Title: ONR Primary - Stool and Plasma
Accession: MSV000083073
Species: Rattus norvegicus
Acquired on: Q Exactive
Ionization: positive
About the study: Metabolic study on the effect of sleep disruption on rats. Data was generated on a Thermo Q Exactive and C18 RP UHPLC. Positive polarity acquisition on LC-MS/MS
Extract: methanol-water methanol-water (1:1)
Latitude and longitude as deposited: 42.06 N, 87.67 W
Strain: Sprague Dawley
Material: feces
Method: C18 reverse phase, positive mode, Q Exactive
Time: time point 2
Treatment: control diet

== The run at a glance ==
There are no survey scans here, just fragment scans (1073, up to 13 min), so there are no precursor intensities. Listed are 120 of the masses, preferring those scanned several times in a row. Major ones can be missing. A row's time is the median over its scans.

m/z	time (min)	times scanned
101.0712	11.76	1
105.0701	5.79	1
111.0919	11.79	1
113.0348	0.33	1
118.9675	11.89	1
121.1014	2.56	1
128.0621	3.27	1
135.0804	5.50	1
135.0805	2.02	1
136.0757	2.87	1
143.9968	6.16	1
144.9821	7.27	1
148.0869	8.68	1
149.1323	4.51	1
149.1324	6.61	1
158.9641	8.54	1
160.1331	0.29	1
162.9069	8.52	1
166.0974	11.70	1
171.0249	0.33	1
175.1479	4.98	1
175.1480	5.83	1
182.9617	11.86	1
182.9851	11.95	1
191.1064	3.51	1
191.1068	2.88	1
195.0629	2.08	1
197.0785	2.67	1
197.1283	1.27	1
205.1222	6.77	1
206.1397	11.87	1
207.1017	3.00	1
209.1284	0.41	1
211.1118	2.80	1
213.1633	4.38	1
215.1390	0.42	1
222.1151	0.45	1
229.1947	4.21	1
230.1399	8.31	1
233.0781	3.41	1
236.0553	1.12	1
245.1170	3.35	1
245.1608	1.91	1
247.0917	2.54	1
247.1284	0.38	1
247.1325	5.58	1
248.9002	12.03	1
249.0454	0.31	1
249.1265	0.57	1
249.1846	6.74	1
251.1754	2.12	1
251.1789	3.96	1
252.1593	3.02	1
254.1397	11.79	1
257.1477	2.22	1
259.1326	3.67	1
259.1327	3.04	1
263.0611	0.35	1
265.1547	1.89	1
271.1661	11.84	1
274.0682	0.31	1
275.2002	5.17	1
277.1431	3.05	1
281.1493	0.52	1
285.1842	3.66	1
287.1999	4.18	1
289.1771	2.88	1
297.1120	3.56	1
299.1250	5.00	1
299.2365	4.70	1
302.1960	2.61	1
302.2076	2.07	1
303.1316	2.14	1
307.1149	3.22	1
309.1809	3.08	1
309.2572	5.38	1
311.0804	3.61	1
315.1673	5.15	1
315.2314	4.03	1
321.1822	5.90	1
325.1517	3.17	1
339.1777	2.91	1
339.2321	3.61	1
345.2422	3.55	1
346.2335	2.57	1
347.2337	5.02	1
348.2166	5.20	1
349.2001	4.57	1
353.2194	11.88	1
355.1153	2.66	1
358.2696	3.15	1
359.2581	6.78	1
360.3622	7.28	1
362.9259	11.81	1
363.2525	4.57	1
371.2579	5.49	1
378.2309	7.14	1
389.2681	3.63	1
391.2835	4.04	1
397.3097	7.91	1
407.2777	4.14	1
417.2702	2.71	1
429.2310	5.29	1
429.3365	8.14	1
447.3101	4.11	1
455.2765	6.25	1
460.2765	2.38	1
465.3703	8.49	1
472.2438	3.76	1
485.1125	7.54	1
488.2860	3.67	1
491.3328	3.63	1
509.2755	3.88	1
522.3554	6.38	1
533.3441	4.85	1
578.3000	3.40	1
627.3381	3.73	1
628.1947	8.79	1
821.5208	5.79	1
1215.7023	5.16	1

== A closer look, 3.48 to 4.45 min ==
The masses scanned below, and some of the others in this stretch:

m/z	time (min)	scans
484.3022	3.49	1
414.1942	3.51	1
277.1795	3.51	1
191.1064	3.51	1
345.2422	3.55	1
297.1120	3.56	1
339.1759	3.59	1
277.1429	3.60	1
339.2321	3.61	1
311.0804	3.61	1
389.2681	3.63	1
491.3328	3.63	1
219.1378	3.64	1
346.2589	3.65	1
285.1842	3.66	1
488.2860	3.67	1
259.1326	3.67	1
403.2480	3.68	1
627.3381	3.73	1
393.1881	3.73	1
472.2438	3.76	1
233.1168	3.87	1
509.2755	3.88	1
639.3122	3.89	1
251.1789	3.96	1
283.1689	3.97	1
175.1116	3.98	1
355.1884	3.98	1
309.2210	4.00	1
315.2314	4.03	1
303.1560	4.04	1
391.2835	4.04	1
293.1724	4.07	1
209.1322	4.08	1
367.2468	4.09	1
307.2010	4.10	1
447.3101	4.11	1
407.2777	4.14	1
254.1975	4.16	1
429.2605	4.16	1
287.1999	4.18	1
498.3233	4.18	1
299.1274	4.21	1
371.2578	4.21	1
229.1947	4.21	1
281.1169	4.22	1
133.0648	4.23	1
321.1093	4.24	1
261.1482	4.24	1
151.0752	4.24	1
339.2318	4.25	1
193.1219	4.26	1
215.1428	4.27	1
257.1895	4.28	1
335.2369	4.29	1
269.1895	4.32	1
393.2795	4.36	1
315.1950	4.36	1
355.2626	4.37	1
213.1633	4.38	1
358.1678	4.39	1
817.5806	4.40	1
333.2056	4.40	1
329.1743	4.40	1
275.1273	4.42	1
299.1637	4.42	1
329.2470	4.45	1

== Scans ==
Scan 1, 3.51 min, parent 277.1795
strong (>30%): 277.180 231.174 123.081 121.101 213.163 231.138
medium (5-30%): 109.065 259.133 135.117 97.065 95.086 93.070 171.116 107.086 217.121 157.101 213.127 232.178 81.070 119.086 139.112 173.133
C17H25O3+; most likely C17H24O3 as [M+H]+. No structure assigned. (p = 0.93).
Candidates for C17H24O3 [M+H]+, with the chance of each:
  13-Keto-8(14)-Podocarpen-18-oic acid, CC1(C(=O)O)CCCC2(C)C3CCC(=O)C=C3CCC12: 0.35
  CC1(C(=O)O)CCC2C(CCC3=CC(=O)CCC32C)C1: 0.04
  CC(C)=C1CC(C)(C(=O)O)C23CCCC12CC(=O)CC3: 0.03
  other: 0.58
Assigned peaks:
  277.180 precursor
  231.138 C15H19O2+ loss of C2H6O
  213.163 C16H21+ loss of CH2O2 + H2O
  213.127 C15H17O+
  173.133 C13H17+
  157.101 C12H13+
  139.112 C9H15O+
  135.117 C10H15+
  123.081 C8H11O+
  121.101 C9H13+
  119.086 C9H11+
  109.065 C7H9O+
  107.086 C8H11+
  97.065 C6H9O+
  95.086 C7H11+
  93.070 C7H9+
  81.070 C6H9+

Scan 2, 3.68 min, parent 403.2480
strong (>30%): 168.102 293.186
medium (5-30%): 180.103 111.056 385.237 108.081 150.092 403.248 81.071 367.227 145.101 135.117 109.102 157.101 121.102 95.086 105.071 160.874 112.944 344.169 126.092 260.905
Composition C24H35O5+; not identified further. This scan alone may not settle the call. Some main peaks are unassigned, so the spectrum may be mixed.

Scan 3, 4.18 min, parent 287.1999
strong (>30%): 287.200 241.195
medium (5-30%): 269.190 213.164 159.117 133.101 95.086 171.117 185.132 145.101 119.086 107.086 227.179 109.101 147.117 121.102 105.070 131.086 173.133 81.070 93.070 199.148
Composition C19H27O2+; not identified further. (p = 1.00).
Assigned peaks:
  287.200 precursor
  269.190 C19H25O+ loss of H2O
  241.195 C18H25+ loss of CH2O2
  227.179 C17H23+ loss of C2H4O2
  213.164 C16H21+ loss of C3H6O2
  199.148 C15H19+ loss of C4H8O2
  185.132 C14H17+
  173.133 C13H17+
  171.117 C13H15+
  159.117 C12H15+
  147.117 C11H15+
  145.101 C11H13+
  133.101 C10H13+
  131.086 C10H11+
  121.102 C9H13+
  119.086 C9H11+
  109.101 C8H13+
  107.086 C8H11+
  105.070 C8H9+
  95.086 C7H11+
  93.070 C7H9+
  81.070 C6H9+

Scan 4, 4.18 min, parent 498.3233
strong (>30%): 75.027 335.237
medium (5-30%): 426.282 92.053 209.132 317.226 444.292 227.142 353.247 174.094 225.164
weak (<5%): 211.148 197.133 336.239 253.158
C27H48NO5S+; most likely C27H47NO5S as [M+H]+. No structure assigned. (p = 0.97). Class: Steroids and steroid derivatives.
Candidates for C27H47NO5S [M+H]+, with the chance of each:
  CSCCNC(=O)CCC(C)C1CCC2C3C(O)C(O)C4CC(O)CCC4(C)C3CC(O)C12C (in silico): 0.14
  CSCCNC(=O)CCC(C)C1CCC2C3C(O)CC4(O)CC(O)CCC4(C)C3CC(O)C12C (in silico): 0.03
  other: 0.83
Assigned peaks:
  426.282 C27H40NOS+
  353.247 C24H33O2+
  335.237 C24H31O+
  225.164 C17H21+
  211.148 C16H19+
  209.132 C16H17+
  197.133 C15H17+
  174.094 C8H16NOS+
  92.053 C3H10NS+
  75.027 C3H7S+

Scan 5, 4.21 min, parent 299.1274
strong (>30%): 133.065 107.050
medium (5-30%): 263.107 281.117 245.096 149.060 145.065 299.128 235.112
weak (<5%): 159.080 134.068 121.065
Level 2: Enterolactone | C18H18O4 | [M+H]+ | C(c1cccc(O)c1)C1C(=O)OCC1Cc1cccc(O)c1.
Assigned peaks:
  299.128 precursor
  281.117 C18H17O3+ loss of H2O
  263.107 C18H15O2+ loss of 2 H2O
  245.096 C18H13O+ loss of 3 H2O
  235.112 C17H15O+ loss of CH2O2 + H2O
  159.080 C11H11O+
  149.060 C9H9O2+
  145.065 C10H9O+
  133.065 C9H9O+
  121.065 C8H9O+
  107.050 C7H7O+ (piece *Cc1cccc(O)c1)

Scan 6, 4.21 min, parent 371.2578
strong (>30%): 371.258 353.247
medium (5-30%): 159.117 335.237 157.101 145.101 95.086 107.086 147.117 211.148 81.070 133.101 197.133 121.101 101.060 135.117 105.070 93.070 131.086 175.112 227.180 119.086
Composition C24H35O3+; not identified further. (p = 1.00). Class: Steroids and steroid derivatives.
Assigned peaks:
  371.258 precursor
  353.247 C24H33O2+ loss of H2O
  335.237 C24H31O+ loss of 2 H2O
  227.180 C17H23+
  211.148 C16H19+
  197.133 C15H17+
  175.112 C12H15O+
  159.117 C12H15+
  157.101 C12H13+
  147.117 C11H15+
  145.101 C11H13+
  135.117 C10H15+
  133.101 C10H13+
  131.086 C10H11+
  121.101 C9H13+
  119.086 C9H11+
  107.086 C8H11+
  105.070 C8H9+
  101.060 C5H9O2+
  95.086 C7H11+
  93.070 C7H9+
  81.070 C6H9+

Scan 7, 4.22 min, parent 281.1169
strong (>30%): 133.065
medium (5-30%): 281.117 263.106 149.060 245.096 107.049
Elutes with scan 5, and together they fit one molecule, C18H18O4, as [M+H]+ there and [M+H-H2O]+ here. The ion is then C18H17O3+.
Assigned peaks:
  281.117 precursor
  263.106 C18H15O2+ loss of H2O
  245.096 C18H13O+ loss of 2 H2O
  149.060 C9H9O2+
  133.065 C9H9O+
  107.049 C7H7O+

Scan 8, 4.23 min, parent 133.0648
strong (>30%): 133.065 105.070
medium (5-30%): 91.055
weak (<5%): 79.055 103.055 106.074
Composition C9H9O+; not identified further. (p = 1.00).
Assigned peaks:
  133.065 precursor
  105.070 C8H9+ loss of CO
  103.055 C8H7+ loss of CH2O
  91.055 C7H7+ loss of C2H2O
  79.055 C6H7+ loss of C3H2O

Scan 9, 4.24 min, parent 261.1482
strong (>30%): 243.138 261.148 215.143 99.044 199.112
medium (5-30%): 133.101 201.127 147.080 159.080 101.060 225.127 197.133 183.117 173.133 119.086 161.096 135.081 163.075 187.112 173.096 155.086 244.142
C16H21O3+; most likely C16H20O3 as [M+H]+. No structure assigned. (p = 0.81).
Candidates, with the chance of each:
  CC(O)C=CC1C=CC(=O)C1=CCCCCCC(=O)O as [M+H-H2O]+: 0.05
  CC=CCC1C=CC(=O)C1=CCC1CCCC(=O)O1 as [M+H]+: 0.05
  other: 0.90
Assigned peaks:
  261.148 precursor
  243.138 C16H19O2+ loss of H2O
  225.127 C16H17O+ loss of 2 H2O
  215.143 C15H19O+ loss of CH2O2
  201.127 C14H17O+ loss of C2H4O2
  199.112 C14H15O+ loss of C2H6O2
  197.133 C15H17+ loss of CH2O2 + H2O
  187.112 C13H15O+ loss of C3H6O2
  183.117 C14H15+ loss of C2H6O3
  173.133 C13H17+ loss of C3H4O3
  173.096 C12H13O+ loss of C4H8O2
  163.075 C10H11O2+ loss of C6H10O
  161.096 C11H13O+
  159.080 C11H11O+
  155.086 C12H11+
  147.080 C10H11O+
  135.081 C9H11O+
  133.101 C10H13+
  119.086 C9H11+
  101.060 C5H9O2+
  99.044 C5H7O2+

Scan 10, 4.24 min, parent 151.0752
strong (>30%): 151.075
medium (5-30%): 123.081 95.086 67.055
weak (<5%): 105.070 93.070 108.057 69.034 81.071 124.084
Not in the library, but it fragments like 4-Methylcatechol (Cc1ccc(O)c(O)c1) offset by +26.0157 = +C2H2. (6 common, 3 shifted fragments) Likely C9H10O2, observed as [M+H]+. Reads as C2H2 more (two carbons and a double bond). The scaffold is a hypothesis.
Assigned peaks:
  151.075 precursor
  123.081 C8H11O+ loss of CO
  105.070 C8H9+ loss of CH2O2
  95.086 C7H11+ loss of C2O2
  93.070 C7H9+ loss of C2H2O2
  81.071 C6H9+ loss of C3H2O2
  69.034 C4H5O+ loss of C5H6O
  67.055 C5H7+ loss of C4H4O2

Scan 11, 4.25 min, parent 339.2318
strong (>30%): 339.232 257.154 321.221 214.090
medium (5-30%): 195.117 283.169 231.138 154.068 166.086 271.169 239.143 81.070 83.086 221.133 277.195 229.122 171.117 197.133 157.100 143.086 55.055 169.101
Composition C23H31O2+; not identified further. Another ion of the same compound would help confirm this. (p = 0.96).
Assigned peaks:
  339.232 precursor
  321.221 C23H29O+ loss of H2O
  283.169 C19H23O2+ loss of C4H8
  277.195 C21H25+ loss of C2H6O2
  271.169 C18H23O2+ loss of C5H8
  257.154 C17H21O2+ loss of C6H10
  239.143 C17H19O+
  231.138 C15H19O2+
  221.133 C17H17+
  197.133 C15H17+
  195.117 C15H15+
  171.117 C13H15+
  169.101 C13H13+
  143.086 C11H11+
  83.086 C6H11+
  81.070 C6H9+
  55.055 C4H7+

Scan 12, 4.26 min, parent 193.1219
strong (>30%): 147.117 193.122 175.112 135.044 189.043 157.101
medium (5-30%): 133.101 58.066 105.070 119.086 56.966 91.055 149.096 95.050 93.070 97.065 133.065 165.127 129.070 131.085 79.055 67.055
Composition C12H17O2+; not identified further. (p = 1.00).
Assigned peaks:
  193.122 precursor
  175.112 C12H15O+ loss of H2O
  165.127 C11H17O+ loss of CO
  157.101 C12H13+ loss of 2 H2O
  149.096 C10H13O+ loss of C2H4O
  147.117 C11H15+ loss of CH2O2
  135.044 C8H7O2+ loss of C4H10
  133.101 C10H13+ loss of C2H4O2
  133.065 C9H9O+ loss of C3H8O
  131.085 C10H11+ loss of C2H6O2
  129.070 C10H9+
  119.086 C9H11+ loss of C3H6O2
  105.070 C8H9+ loss of C4H8O2
  97.065 C6H9O+ loss of C6H8O
  95.050 C6H7O+ loss of C6H10O
  93.070 C7H9+
  91.055 C7H7+
  79.055 C6H7+
  67.055 C5H7+

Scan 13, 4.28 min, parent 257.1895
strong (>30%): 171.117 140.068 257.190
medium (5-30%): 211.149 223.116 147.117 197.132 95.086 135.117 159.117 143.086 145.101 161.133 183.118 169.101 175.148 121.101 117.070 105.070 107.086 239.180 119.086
Composition C18H25O+; not identified further. (p = 0.99).
Assigned peaks:
  257.190 precursor
  239.180 C18H23+ loss of H2O
  211.149 C16H19+ loss of C2H6O
  197.132 C15H17+ loss of C3H8O
  183.118 C14H15+ loss of C4H10O
  175.148 C13H19+ loss of C5H6O
  171.117 C13H15+ loss of C5H10O
  161.133 C12H17+ loss of C6H8O
  159.117 C12H15+ loss of C6H10O
  147.117 C11H15+
  145.101 C11H13+
  143.086 C11H11+
  135.117 C10H15+
  121.101 C9H13+
  119.086 C9H11+
  117.070 C9H9+
  107.086 C8H11+
  105.070 C8H9+
  95.086 C7H11+

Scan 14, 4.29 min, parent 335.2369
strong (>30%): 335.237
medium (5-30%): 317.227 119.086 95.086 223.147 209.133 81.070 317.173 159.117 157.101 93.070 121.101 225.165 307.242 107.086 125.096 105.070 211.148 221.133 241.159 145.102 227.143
Best ion formula, uncertain: C24H31O+. (p = 0.84).
Assigned peaks:
  335.237 precursor
  317.227 C24H29+ loss of H2O
  307.242 C23H31+ loss of CO
  241.159 C17H21O+ loss of C7H10
  227.143 C16H19O+
  225.165 C17H21+
  221.133 C17H17+
  211.148 C16H19+
  209.133 C16H17+
  159.117 C12H15+
  157.101 C12H13+
  145.102 C11H13+
  125.096 C8H13O+
  121.101 C9H13+
  119.086 C9H11+
  107.086 C8H11+
  105.070 C8H9+
  95.086 C7H11+
  93.070 C7H9+
  81.070 C6H9+

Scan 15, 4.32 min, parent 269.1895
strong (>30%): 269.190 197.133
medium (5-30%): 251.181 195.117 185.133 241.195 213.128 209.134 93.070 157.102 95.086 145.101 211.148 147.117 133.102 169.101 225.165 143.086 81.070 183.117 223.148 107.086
Composition C19H25O+; not identified further. (p = 1.00).
Assigned peaks:
  269.190 precursor
  251.181 C19H23+ loss of H2O
  241.195 C18H25+ loss of CO
  225.165 C17H21+ loss of C2H4O
  223.148 C17H19+ loss of C2H6O
  213.128 C15H17O+ loss of C4H8
  211.148 C16H19+ loss of C3H6O
  209.134 C16H17+ loss of C3H8O
  197.133 C15H17+ loss of C4H8O
  195.117 C15H15+ loss of C4H10O
  185.133 C14H17+ loss of C5H8O
  183.117 C14H15+ loss of C5H10O
  169.101 C13H13+
  157.102 C12H13+
  147.117 C11H15+
  145.101 C11H13+
  143.086 C11H11+
  133.102 C10H13+
  107.086 C8H11+
  95.086 C7H11+
  93.070 C7H9+
  81.070 C6H9+

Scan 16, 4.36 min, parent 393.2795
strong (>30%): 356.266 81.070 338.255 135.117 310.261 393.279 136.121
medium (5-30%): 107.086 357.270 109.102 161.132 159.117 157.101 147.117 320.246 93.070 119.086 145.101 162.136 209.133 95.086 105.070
By mass alone: 161.132 C12H17+, 159.117 C12H15+, 157.101 C12H13+, 147.117 C11H15+, 135.117 C10H15+, 119.086 C9H11+, 109.102 C8H13+, 107.086 C8H11+, 105.070 C8H9+, 95.086 C7H11+, 93.070 C7H9+, 81.070 C6H9+. No confident formula. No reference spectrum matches.

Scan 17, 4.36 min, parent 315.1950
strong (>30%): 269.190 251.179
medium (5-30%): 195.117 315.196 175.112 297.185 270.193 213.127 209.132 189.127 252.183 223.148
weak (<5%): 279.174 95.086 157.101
Composition C20H27O3+; not identified further. (p = 1.00). Class: Prenol lipids.
Assigned peaks:
  315.196 precursor
  297.185 C20H25O2+ loss of H2O
  279.174 C20H23O+ loss of 2 H2O
  269.190 C19H25O+ loss of CH2O2
  251.179 C19H23+ loss of CH2O2 + H2O
  223.148 C17H19+ loss of C3H8O3
  213.127 C15H17O+
  209.132 C16H17+
  195.117 C15H15+
  189.127 C13H17O+
  175.112 C12H15O+
  157.101 C12H13+
  95.086 C7H11+

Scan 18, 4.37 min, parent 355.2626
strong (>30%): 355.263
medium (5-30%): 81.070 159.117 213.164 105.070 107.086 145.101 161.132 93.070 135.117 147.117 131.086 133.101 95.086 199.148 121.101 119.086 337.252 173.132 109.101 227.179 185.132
Composition C24H35O2+; not identified further. (p = 1.00).
Assigned peaks:
  355.263 precursor
  227.179 C17H23+
  213.164 C16H21+
  199.148 C15H19+
  185.132 C14H17+
  173.132 C13H17+
  161.132 C12H17+
  159.117 C12H15+
  147.117 C11H15+
  145.101 C11H13+
  135.117 C10H15+
  133.101 C10H13+
  131.086 C10H11+
  121.101 C9H13+
  119.086 C9H11+
  109.101 C8H13+
  107.086 C8H11+
  105.070 C8H9+
  95.086 C7H11+
  93.070 C7H9+
  81.070 C6H9+

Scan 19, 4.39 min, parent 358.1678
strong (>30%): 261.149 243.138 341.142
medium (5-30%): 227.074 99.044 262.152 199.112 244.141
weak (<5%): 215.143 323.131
C17H28NO5S+; most likely C17H24O5S as [M+NH4]+. No structure assigned. (p = 0.97).
Assigned peaks:
  341.142 C17H25O5S+ loss of NH3
  323.131 C17H23O4S+ loss of H2O + NH3
  261.149 C16H21O3+
  243.138 C16H19O2+
  227.074 C11H15O3S+
  215.143 C15H19O+
  199.112 C14H15O+
  99.044 C5H7O2+

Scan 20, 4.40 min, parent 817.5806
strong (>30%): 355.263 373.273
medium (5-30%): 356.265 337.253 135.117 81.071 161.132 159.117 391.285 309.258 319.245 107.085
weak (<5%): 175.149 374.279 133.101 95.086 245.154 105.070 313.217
Composition C48H81O10+; not identified further. (p = 1.00). Class: Steroids and steroid derivatives.
Assigned peaks:
  391.285 C24H39O4+
  373.273 C24H37O3+
  355.263 C24H35O2+
  337.253 C24H33O+
  313.217 C21H29O2+
  309.258 C23H33+
  245.154 C16H21O2+
  175.149 C13H19+
  161.132 C12H17+
  159.117 C12H15+
  135.117 C10H15+
  133.101 C10H13+
  107.085 C8H11+
  105.070 C8H9+
  95.086 C7H11+
  81.071 C6H9+

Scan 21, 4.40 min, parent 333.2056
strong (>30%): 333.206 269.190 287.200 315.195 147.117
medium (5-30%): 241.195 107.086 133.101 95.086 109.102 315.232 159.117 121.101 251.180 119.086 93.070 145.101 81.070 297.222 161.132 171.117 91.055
C20H29O4+; most likely C20H28O4 as [M+H]+. No structure assigned. (p = 0.93).
Assigned peaks:
  333.206 precursor
  315.195 C20H27O3+ loss of H2O
  287.200 C19H27O2+ loss of CH2O2
  269.190 C19H25O+ loss of CH2O2 + H2O
  251.180 C19H23+
  241.195 C18H25+ loss of C2H4O4
  171.117 C13H15+
  161.132 C12H17+
  159.117 C12H15+
  147.117 C11H15+
  145.101 C11H13+
  133.101 C10H13+
  121.101 C9H13+
  119.086 C9H11+
  109.102 C8H13+
  107.086 C8H11+
  95.086 C7H11+
  93.070 C7H9+
  91.055 C7H7+
  81.070 C6H9+

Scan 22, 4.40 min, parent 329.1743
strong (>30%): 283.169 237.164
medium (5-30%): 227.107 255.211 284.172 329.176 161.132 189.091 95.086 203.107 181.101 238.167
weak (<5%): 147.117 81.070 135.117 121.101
Level 3: related to the [M+H]+ ion of Gibberellin A12, C=C1CC23CC1CCC2C1(C)CCCC(C)(C(=O)O)C1C3C(=O)O, with -H4 (-4.0313 Da). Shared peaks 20, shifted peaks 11. Ion C20H25O4+, neutral C20H24O4. The formula is firmer than the structure.
Assigned peaks:
  329.176 precursor
  283.169 C19H23O2+ loss of CH2O2
  237.164 C18H21+ loss of C2H4O4
  227.107 C15H15O2+
  189.091 C12H13O2+
  181.101 C14H13+
  161.132 C12H17+
  147.117 C11H15+
  135.117 C10H15+
  121.101 C9H13+
  95.086 C7H11+
  81.070 C6H9+

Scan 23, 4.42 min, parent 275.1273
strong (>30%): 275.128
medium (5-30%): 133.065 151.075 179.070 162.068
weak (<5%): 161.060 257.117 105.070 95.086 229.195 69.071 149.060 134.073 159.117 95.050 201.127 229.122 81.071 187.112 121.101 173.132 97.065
Composition C16H19O4+; not identified further. (p = 1.00).
Assigned peaks:
  275.128 precursor
  257.117 C16H17O3+ loss of H2O
  229.122 C15H17O2+ loss of CH2O2
  201.127 C14H17O+ loss of C2H2O3
  187.112 C13H15O+ loss of C3H4O3
  179.070 C10H11O3+ loss of C6H8O
  173.132 C13H17+
  162.068 C10H10O2+•
  161.060 C10H9O2+
  159.117 C12H15+
  151.075 C9H11O2+
  149.060 C9H9O2+
  134.073 C9H10O+•
  133.065 C9H9O+
  121.101 C9H13+
  105.070 C8H9+
  97.065 C6H9O+
  95.086 C7H11+
  95.050 C6H7O+
  81.071 C6H9+
  69.071 C5H9+

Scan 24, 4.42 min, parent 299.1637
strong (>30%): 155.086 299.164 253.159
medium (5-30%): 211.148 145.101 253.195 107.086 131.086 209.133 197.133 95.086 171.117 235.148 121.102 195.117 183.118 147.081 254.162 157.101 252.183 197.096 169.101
Composition C19H23O3+; not identified further. (p = 1.00).
Assigned peaks:
  299.164 precursor
  253.159 C18H21O+ loss of CH2O2
  235.148 C18H19+ loss of CH2O2 + H2O
  211.148 C16H19+ loss of C3H4O3
  209.133 C16H17+ loss of C3H6O3
  197.133 C15H17+
  197.096 C14H13O+
  195.117 C15H15+
  183.118 C14H15+
  171.117 C13H15+
  169.101 C13H13+
  157.101 C12H13+
  155.086 C12H11+
  147.081 C10H11O+
  145.101 C11H13+
  131.086 C10H11+
  121.102 C9H13+
  107.086 C8H11+
  95.086 C7H11+

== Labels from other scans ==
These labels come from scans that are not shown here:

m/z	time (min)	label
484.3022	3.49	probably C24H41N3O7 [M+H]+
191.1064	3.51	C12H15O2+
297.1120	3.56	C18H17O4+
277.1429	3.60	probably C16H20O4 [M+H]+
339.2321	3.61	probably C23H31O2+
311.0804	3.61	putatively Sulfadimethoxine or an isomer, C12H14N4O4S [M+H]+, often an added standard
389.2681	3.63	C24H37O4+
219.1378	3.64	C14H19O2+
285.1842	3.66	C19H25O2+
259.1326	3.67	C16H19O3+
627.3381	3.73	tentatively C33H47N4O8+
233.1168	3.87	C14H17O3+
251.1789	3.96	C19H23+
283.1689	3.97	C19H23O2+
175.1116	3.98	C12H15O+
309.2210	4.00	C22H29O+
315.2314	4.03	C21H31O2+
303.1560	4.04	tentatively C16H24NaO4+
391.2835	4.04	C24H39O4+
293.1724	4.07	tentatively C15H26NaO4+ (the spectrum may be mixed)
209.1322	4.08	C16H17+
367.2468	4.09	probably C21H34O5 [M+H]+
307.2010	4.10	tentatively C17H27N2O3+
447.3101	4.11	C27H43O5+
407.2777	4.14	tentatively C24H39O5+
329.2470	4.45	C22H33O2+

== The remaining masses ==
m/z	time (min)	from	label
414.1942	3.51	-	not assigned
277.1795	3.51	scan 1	probably C17H24O3 [M+H]+
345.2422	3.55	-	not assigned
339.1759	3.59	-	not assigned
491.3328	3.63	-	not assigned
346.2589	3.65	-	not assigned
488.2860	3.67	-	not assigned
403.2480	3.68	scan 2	probably C24H35O5+ (the spectrum may be mixed)
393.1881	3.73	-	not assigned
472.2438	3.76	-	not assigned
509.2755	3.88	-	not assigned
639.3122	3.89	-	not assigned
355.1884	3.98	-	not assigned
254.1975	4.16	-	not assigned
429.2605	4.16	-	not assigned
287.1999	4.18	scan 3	C19H27O2+
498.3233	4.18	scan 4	probably C27H47NO5S [M+H]+
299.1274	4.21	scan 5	putatively Enterolactone, C18H18O4 [M+H]+
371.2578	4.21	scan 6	C24H35O3+
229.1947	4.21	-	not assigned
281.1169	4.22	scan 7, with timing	probably [M+H-H2O]+ of the molecule that gives 299.1274 (putatively Enterolactone)
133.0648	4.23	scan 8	C9H9O+
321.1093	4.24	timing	probably [M+Na]+ of the molecule that gives 299.1274 (putatively Enterolactone)
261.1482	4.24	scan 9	probably C16H20O3 [M+H]+
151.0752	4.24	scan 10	probably C9H10O2 [M+H]+
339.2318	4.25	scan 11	probably C23H31O2+
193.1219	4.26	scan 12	C12H17O2+
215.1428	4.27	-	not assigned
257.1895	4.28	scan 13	C18H25O+
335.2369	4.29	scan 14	tentatively C24H31O+
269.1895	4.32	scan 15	C19H25O+
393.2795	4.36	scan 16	not assigned
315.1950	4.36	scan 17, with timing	probably [M+H-H2O]+ of the molecule that gives 333.2056 (C20H28O4)
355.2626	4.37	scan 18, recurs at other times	C24H35O2+ (perhaps background, or a peak's tail)
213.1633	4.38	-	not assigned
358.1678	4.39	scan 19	probably C17H24O5S [M+NH4]+
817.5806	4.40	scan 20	C48H81O10+
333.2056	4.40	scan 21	probably C20H28O4 [M+H]+
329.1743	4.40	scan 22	probably C20H24O4 [M+H]+
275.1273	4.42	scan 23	C16H19O4+
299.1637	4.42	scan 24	C19H23O3+

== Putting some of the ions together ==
- At 4.21 min, 3 masses probably come from one molecule, putatively Enterolactone (C18H18O4): 299.1274 [M+H]+, 321.1093 [M+Na]+ and 281.1169 [M+H-H2O]+.
- At 4.40 min, 2 masses probably come from one molecule, C20H28O4: 333.2056 [M+H]+ and 315.1950 [M+H-H2O]+.